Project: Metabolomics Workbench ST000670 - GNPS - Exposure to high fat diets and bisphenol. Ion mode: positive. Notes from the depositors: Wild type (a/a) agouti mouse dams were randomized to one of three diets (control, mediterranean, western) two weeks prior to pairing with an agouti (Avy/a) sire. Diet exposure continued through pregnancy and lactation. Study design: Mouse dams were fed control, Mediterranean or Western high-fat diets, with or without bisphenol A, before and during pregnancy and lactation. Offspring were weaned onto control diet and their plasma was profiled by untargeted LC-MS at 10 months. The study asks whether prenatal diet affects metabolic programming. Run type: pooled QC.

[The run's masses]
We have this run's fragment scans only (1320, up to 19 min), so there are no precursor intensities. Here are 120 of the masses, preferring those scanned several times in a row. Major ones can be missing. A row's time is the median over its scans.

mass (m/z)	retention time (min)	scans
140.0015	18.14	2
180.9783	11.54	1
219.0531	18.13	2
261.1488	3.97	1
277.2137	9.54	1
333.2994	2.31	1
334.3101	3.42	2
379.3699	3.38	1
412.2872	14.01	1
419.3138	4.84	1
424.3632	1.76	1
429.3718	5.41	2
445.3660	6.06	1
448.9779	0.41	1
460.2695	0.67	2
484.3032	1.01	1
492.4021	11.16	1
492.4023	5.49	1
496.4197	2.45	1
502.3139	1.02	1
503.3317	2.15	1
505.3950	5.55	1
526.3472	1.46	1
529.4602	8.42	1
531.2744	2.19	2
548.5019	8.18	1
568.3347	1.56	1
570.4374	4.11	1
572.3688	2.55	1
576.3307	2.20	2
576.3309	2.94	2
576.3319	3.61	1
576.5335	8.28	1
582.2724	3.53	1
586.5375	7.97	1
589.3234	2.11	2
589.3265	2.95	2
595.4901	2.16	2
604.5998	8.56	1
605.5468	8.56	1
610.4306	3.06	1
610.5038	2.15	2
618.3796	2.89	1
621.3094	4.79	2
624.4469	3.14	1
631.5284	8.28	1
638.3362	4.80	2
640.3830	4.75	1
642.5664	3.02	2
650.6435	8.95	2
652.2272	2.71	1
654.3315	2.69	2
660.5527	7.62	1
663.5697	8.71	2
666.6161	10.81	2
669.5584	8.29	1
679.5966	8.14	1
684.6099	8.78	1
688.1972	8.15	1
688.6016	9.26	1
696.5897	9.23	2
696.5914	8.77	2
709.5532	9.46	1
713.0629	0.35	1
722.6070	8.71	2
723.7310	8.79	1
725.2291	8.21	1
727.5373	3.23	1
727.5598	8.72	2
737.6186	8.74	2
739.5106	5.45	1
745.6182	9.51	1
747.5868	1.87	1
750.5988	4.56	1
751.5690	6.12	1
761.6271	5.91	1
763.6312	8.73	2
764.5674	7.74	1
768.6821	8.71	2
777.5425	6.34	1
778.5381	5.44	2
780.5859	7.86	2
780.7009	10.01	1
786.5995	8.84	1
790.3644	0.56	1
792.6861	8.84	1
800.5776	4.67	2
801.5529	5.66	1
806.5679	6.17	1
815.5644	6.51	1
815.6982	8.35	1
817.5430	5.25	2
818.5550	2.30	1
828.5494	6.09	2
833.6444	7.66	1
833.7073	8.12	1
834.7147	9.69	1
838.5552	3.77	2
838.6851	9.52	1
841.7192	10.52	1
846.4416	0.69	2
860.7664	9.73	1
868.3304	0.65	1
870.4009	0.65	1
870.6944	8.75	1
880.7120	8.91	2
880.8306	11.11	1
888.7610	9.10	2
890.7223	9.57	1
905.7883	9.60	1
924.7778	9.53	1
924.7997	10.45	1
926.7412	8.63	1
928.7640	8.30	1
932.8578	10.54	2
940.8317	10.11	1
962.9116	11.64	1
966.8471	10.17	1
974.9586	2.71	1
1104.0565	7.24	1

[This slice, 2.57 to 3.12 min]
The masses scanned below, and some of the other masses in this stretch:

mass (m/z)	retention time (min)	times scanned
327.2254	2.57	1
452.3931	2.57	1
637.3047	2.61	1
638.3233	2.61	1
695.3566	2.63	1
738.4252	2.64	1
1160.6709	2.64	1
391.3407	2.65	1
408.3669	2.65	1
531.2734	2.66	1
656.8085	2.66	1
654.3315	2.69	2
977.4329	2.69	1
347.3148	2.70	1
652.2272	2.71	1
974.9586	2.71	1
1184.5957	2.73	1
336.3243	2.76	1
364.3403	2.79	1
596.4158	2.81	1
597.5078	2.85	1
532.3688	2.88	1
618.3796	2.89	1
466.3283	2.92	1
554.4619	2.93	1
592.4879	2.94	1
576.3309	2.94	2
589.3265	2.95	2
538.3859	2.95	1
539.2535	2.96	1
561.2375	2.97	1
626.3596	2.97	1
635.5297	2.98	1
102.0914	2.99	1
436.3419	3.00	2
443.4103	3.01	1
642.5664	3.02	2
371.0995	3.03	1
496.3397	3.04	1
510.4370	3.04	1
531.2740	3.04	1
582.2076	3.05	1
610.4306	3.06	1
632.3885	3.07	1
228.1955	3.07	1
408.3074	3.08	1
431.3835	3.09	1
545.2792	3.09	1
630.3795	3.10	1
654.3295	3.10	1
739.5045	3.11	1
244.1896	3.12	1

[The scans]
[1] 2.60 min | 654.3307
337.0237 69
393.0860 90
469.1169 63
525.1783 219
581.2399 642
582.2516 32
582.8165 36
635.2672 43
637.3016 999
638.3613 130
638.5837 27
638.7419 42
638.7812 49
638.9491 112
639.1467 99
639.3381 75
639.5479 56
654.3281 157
Ion formula probably C33H54NO8P2+. This spectrum alone may not be enough to confirm it.

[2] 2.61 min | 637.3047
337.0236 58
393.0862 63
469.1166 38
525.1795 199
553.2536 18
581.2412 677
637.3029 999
Ion formula probably C33H51O8P2+. Another ion of the same compound would help confirm this.
Annotated peaks:
- 637.3029 C33H51O8P2+ (precursor)
- 581.2412 C29H43O8P2+ (C4H8 lost)
- 525.1795 C25H35O8P2+ (C8H16 lost)
- 469.1166 C21H27O8P2+ (C12H24 lost)
- 393.0862 C15H23O8P2+
- 337.0236 C11H15O8P2+

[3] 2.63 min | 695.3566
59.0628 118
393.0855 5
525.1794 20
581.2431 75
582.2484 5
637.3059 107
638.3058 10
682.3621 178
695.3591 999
Ion formula probably C35H57N2O8P2+. Another ion of the same compound would help confirm this.

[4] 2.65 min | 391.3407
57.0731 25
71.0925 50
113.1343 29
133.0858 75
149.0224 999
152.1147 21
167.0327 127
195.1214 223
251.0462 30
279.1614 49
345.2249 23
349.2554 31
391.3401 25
Ion formula C22H47O5+; adduct and structure open. A better scan would help confirm this.

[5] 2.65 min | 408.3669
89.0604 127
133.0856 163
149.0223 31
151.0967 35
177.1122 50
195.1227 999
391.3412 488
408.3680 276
Tentatively 2-[2-[2-(2-tetradecoxyethoxy)ethoxy]ethoxy]ethanol, CCCCCCCCCCCCCCOCCOCCOCCOCCO or a related isomer (C22H46O5, [M+NH4]+).
Annotated peaks:
- 408.3680 C22H50NO5+ (precursor)
- 391.3412 C22H47O5+ (NH3 lost)
- 195.1227 C8H19O5+

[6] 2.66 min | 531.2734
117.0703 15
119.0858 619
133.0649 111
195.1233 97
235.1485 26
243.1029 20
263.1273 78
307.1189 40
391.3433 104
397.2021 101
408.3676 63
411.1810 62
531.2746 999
Ion formula probably C33H39O6+. Another ion of the same compound would help confirm this.
Annotated peaks:
- 531.2746 C33H39O6+ (precursor)
- 411.1810 C24H27O6+ (C9H12 lost)
- 397.2021 C24H29O5+ (C9H10O lost)
- 307.1189 C16H19O6+
- 263.1273 C15H19O4+
- 235.1485 C18H19+
- 195.1233 C8H19O5+
- 133.0649 C9H9O+
- 119.0858 C9H11+

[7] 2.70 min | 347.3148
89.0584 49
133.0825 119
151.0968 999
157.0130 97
Tentatively 2-[2-(2-tetradecan-2-yloxyethoxy)ethoxy]ethanol, CCCCCCCCCCCCC(C)OCCOCCOCCO or a related isomer (C20H42O4, [M+H]+).
Annotated peaks:
- 151.0968 C6H15O4+ (C14H28 lost)

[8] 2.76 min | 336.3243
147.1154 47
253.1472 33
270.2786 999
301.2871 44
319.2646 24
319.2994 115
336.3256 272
Ion formula probably C22H42NO+.
Annotated peaks:
- 336.3256 C22H42NO+ (precursor)
- 319.2994 C22H39O+ (NH3 lost)
- 270.2786 C17H36NO+ (C5H6 lost)

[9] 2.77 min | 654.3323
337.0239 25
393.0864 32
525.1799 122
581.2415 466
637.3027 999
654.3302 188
Tentatively CC(C)(C)c1ccc(OP2(=O)OCC3(CO2)COP(=O)(Oc2ccc(C(C)(C)C)cc2C(C)(C)C)OC3)c(C(C)(C)C)c1 (C33H50O8P2, [M+NH4]+).
Annotated peaks:
- 654.3302 C33H54NO8P2+ (precursor)
- 637.3027 C33H51O8P2+ (NH3 lost)
- 581.2415 C29H43O8P2+ (C4H11N lost)
- 525.1799 C25H35O8P2+ (C8H19N lost)
Possible structures for C33H50O8P2 [M+NH4]+ (probability):
- CC(C)(C)c1ccc(OP2(=O)OCC3(CO2)COP(=O)(Oc2ccc(C(C)(C)C)cc2C(C)(C)C)OC3)c(C(C)(C)C)c1: 63%
- not listed: 37%

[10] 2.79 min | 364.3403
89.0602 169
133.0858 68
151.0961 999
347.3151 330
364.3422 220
[M+NH4]+ of C20H42O4; probably 2-[2-(2-tetradecoxyethoxy)ethoxy]ethanol, CCCCCCCCCCCCCCOCCOCCOCCO or a near isomer. Likely class: Organooxygen compounds.
Annotated peaks:
- 364.3422 C20H46NO4+ (precursor)
- 347.3151 C20H43O4+ (NH3 lost)
- 151.0961 C6H15O4+

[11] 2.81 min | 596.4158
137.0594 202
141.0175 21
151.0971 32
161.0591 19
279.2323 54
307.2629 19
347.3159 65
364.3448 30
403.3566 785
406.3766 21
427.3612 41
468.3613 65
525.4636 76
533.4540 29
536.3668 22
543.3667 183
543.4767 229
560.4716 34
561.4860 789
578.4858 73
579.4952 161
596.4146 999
C33H58NO8+; most likely C33H54O8 as [M+NH4]+. No structure assigned.

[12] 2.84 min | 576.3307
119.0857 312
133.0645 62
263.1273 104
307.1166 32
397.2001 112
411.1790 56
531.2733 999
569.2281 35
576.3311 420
Losses from the precursor: C2H7N to 531.2733. Fragments with one fitting formula: 119.0857 C9H11+. Formula candidates: C35H46NO6+, score 0.25. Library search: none.

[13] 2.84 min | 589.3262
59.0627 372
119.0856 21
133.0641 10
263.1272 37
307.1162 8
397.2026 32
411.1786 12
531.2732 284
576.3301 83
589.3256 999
Ion formula probably C35H45N2O6+. Another ion of the same compound would help confirm this.

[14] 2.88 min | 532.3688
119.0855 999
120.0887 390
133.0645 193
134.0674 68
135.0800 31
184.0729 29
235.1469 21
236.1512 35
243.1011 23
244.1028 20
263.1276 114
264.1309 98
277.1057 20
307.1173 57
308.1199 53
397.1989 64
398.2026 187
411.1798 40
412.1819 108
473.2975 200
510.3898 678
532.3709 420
Losses from the precursor: C3H9N to 473.2975. Fragments with one fitting formula: 119.0855 C9H11+. Formula: undetermined. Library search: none.

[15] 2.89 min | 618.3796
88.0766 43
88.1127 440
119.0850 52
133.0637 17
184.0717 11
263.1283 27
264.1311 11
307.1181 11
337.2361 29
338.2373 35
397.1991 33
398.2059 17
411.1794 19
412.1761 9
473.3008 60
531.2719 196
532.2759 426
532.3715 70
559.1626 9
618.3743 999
Fragments with one fitting formula: 119.0850 C9H11+, 88.1127 C5H14N+, 88.0766 C4H10NO+. Formula: undetermined. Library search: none.

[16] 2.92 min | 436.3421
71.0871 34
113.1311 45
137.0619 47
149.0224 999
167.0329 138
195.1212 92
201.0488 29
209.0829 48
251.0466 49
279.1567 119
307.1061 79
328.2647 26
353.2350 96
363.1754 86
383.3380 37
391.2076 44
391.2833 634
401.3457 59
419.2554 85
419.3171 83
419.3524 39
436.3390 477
Ion formula probably C26H46NO4+. A better scan would help confirm this.

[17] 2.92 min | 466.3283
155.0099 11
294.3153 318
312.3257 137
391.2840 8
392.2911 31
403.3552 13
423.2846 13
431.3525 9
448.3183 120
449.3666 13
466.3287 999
Ion formula C23H49NO6P+; adduct and structure open.
Annotated peaks:
- 466.3287 C23H49NO6P+ (precursor)
- 448.3183 C23H47NO5P+ (H2O lost)
- 392.2911 C20H43NO4P+ (C3H6O2 lost)
- 312.3257 C20H42NO+ (C3H7O5P lost)
- 294.3153 C20H40N+ (C3H9O6P lost)

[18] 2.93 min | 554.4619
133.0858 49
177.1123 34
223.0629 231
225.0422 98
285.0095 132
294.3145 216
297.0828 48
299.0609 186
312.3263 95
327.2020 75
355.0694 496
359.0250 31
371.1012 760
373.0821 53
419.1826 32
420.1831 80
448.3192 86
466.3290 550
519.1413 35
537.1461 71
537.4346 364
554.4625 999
Ion formula probably C29H64NO8+. This spectrum alone may not be enough to confirm it.

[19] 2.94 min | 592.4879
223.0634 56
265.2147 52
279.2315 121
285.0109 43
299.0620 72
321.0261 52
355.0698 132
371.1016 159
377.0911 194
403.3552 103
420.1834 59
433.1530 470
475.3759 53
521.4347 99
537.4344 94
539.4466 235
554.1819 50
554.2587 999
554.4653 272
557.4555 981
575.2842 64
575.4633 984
Losses from the precursor: NH3 to 575.4633, H2O + NH3 to 557.4555. Formula: undetermined. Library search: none.

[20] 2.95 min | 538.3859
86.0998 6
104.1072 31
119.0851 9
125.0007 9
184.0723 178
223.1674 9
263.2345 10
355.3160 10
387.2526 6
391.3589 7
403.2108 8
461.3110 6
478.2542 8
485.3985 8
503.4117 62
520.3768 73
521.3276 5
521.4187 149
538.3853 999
lysophosphatidylcholine; LPC 19:0; C27H56NO7P; [M+H]+.
Annotated peaks:
- 538.3853 C27H57NO7P+ (precursor)
- 520.3768 C27H55NO6P+ (H2O lost)
- 125.0007 C2H6O4P+
- 119.0851 C9H11+
- 104.1072 C5H14NO+

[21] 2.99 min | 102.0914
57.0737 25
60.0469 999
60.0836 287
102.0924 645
Ion formula probably C5H12NO+.

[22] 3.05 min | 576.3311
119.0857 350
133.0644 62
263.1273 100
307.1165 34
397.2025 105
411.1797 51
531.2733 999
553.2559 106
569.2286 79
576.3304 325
Losses from the precursor: C2H7N to 531.2733. Fragments with one fitting formula: 119.0857 C9H11+. Formula candidates: C35H46NO6+, score 0.23. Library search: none.

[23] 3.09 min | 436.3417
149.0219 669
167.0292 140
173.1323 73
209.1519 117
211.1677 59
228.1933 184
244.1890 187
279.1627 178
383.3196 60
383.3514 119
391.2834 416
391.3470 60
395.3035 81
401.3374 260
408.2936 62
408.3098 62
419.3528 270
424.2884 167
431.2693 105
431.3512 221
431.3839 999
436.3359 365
Ion formula probably C26H46NO4+. Much of the strong signal is not assigned to this ion.

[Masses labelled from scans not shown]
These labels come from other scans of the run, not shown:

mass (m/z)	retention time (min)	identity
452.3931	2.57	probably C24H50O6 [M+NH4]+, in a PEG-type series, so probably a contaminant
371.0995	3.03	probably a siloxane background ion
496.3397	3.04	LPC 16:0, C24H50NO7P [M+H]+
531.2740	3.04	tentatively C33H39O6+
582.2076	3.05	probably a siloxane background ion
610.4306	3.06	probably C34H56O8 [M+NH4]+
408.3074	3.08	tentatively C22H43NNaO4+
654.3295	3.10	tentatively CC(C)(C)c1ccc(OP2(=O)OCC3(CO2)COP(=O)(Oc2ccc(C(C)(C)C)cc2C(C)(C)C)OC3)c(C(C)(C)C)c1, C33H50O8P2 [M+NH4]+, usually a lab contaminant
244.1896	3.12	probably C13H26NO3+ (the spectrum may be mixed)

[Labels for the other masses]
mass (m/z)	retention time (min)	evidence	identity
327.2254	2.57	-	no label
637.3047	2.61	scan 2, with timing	probably [M+H]+ of the molecule that gives 654.3315 (C33H50O8P2), usually a lab contaminant
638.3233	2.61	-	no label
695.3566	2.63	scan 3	tentatively C35H57N2O8P2+
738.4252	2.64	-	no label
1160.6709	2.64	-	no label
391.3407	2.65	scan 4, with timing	probably [M+H]+ of the molecule that gives 408.3669 (C22H46O5), usually a lab contaminant
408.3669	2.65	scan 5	tentatively 2-[2-[2-(2-tetradecoxyethoxy)ethoxy]ethoxy]ethanol or an isomer, C22H46O5 [M+NH4]+, usually a lab contaminant
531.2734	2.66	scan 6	tentatively C33H39O6+
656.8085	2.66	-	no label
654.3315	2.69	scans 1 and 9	tentatively CC(C)(C)c1ccc(OP2(=O)OCC3(CO2)COP(=O)(Oc2ccc(C(C)(C)C)cc2C(C)(C)C)OC3)c(C(C)(C)C)c1, C33H50O8P2 [M+NH4]+, usually a lab contaminant
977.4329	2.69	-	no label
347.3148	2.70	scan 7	tentatively 2-[2-(2-tetradecan-2-yloxyethoxy)ethoxy]ethanol or an isomer, C20H42O4 [M+H]+, usually a lab contaminant
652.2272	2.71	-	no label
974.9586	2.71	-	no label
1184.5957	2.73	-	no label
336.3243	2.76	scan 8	tentatively C22H42NO+
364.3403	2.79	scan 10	likely 2-[2-(2-tetradecoxyethoxy)ethoxy]ethanol or an isomer, C20H42O4 [M+NH4]+, usually a lab contaminant
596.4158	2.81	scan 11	probably C33H54O8 [M+NH4]+
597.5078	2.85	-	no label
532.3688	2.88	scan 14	no label
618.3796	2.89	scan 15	no label
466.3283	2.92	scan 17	C23H49NO6P+
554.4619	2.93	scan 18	tentatively C29H64NO8+
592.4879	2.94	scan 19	no label
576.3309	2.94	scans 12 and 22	no label
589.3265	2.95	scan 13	tentatively C35H45N2O6+
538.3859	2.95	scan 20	LPC 19:0, C27H56NO7P [M+H]+
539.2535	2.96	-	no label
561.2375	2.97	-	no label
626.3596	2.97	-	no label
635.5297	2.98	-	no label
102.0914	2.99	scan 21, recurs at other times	tentatively C5H12NO+ (perhaps background, or a peak's tail)
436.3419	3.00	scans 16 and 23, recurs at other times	tentatively C26H46NO4+ (perhaps background, or a peak's tail)
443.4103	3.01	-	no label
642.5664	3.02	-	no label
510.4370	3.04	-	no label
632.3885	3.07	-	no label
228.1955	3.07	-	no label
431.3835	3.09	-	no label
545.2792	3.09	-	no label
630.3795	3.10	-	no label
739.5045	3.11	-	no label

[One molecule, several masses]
- At 2.65 min, 2 masses probably come from one molecule, tentatively 2-[2-[2-(2-tetradecoxyethoxy)ethoxy]ethoxy]ethanol or an isomer (C22H46O5), usually a lab contaminant: 408.3669 [M+NH4]+ and 391.3407 [M+H]+.
- At 2.69 min, 2 masses probably come from one molecule, tentatively CC(C)(C)c1ccc(OP2(=O)OCC3(CO2)COP(=O)(Oc2ccc(C(C)(C)C)cc2C(C)(C)C)OC3)c(C(C)(C)C)c1 (C33H50O8P2), usually a lab contaminant: 654.3315 [M+NH4]+ and 637.3047 [M+H]+.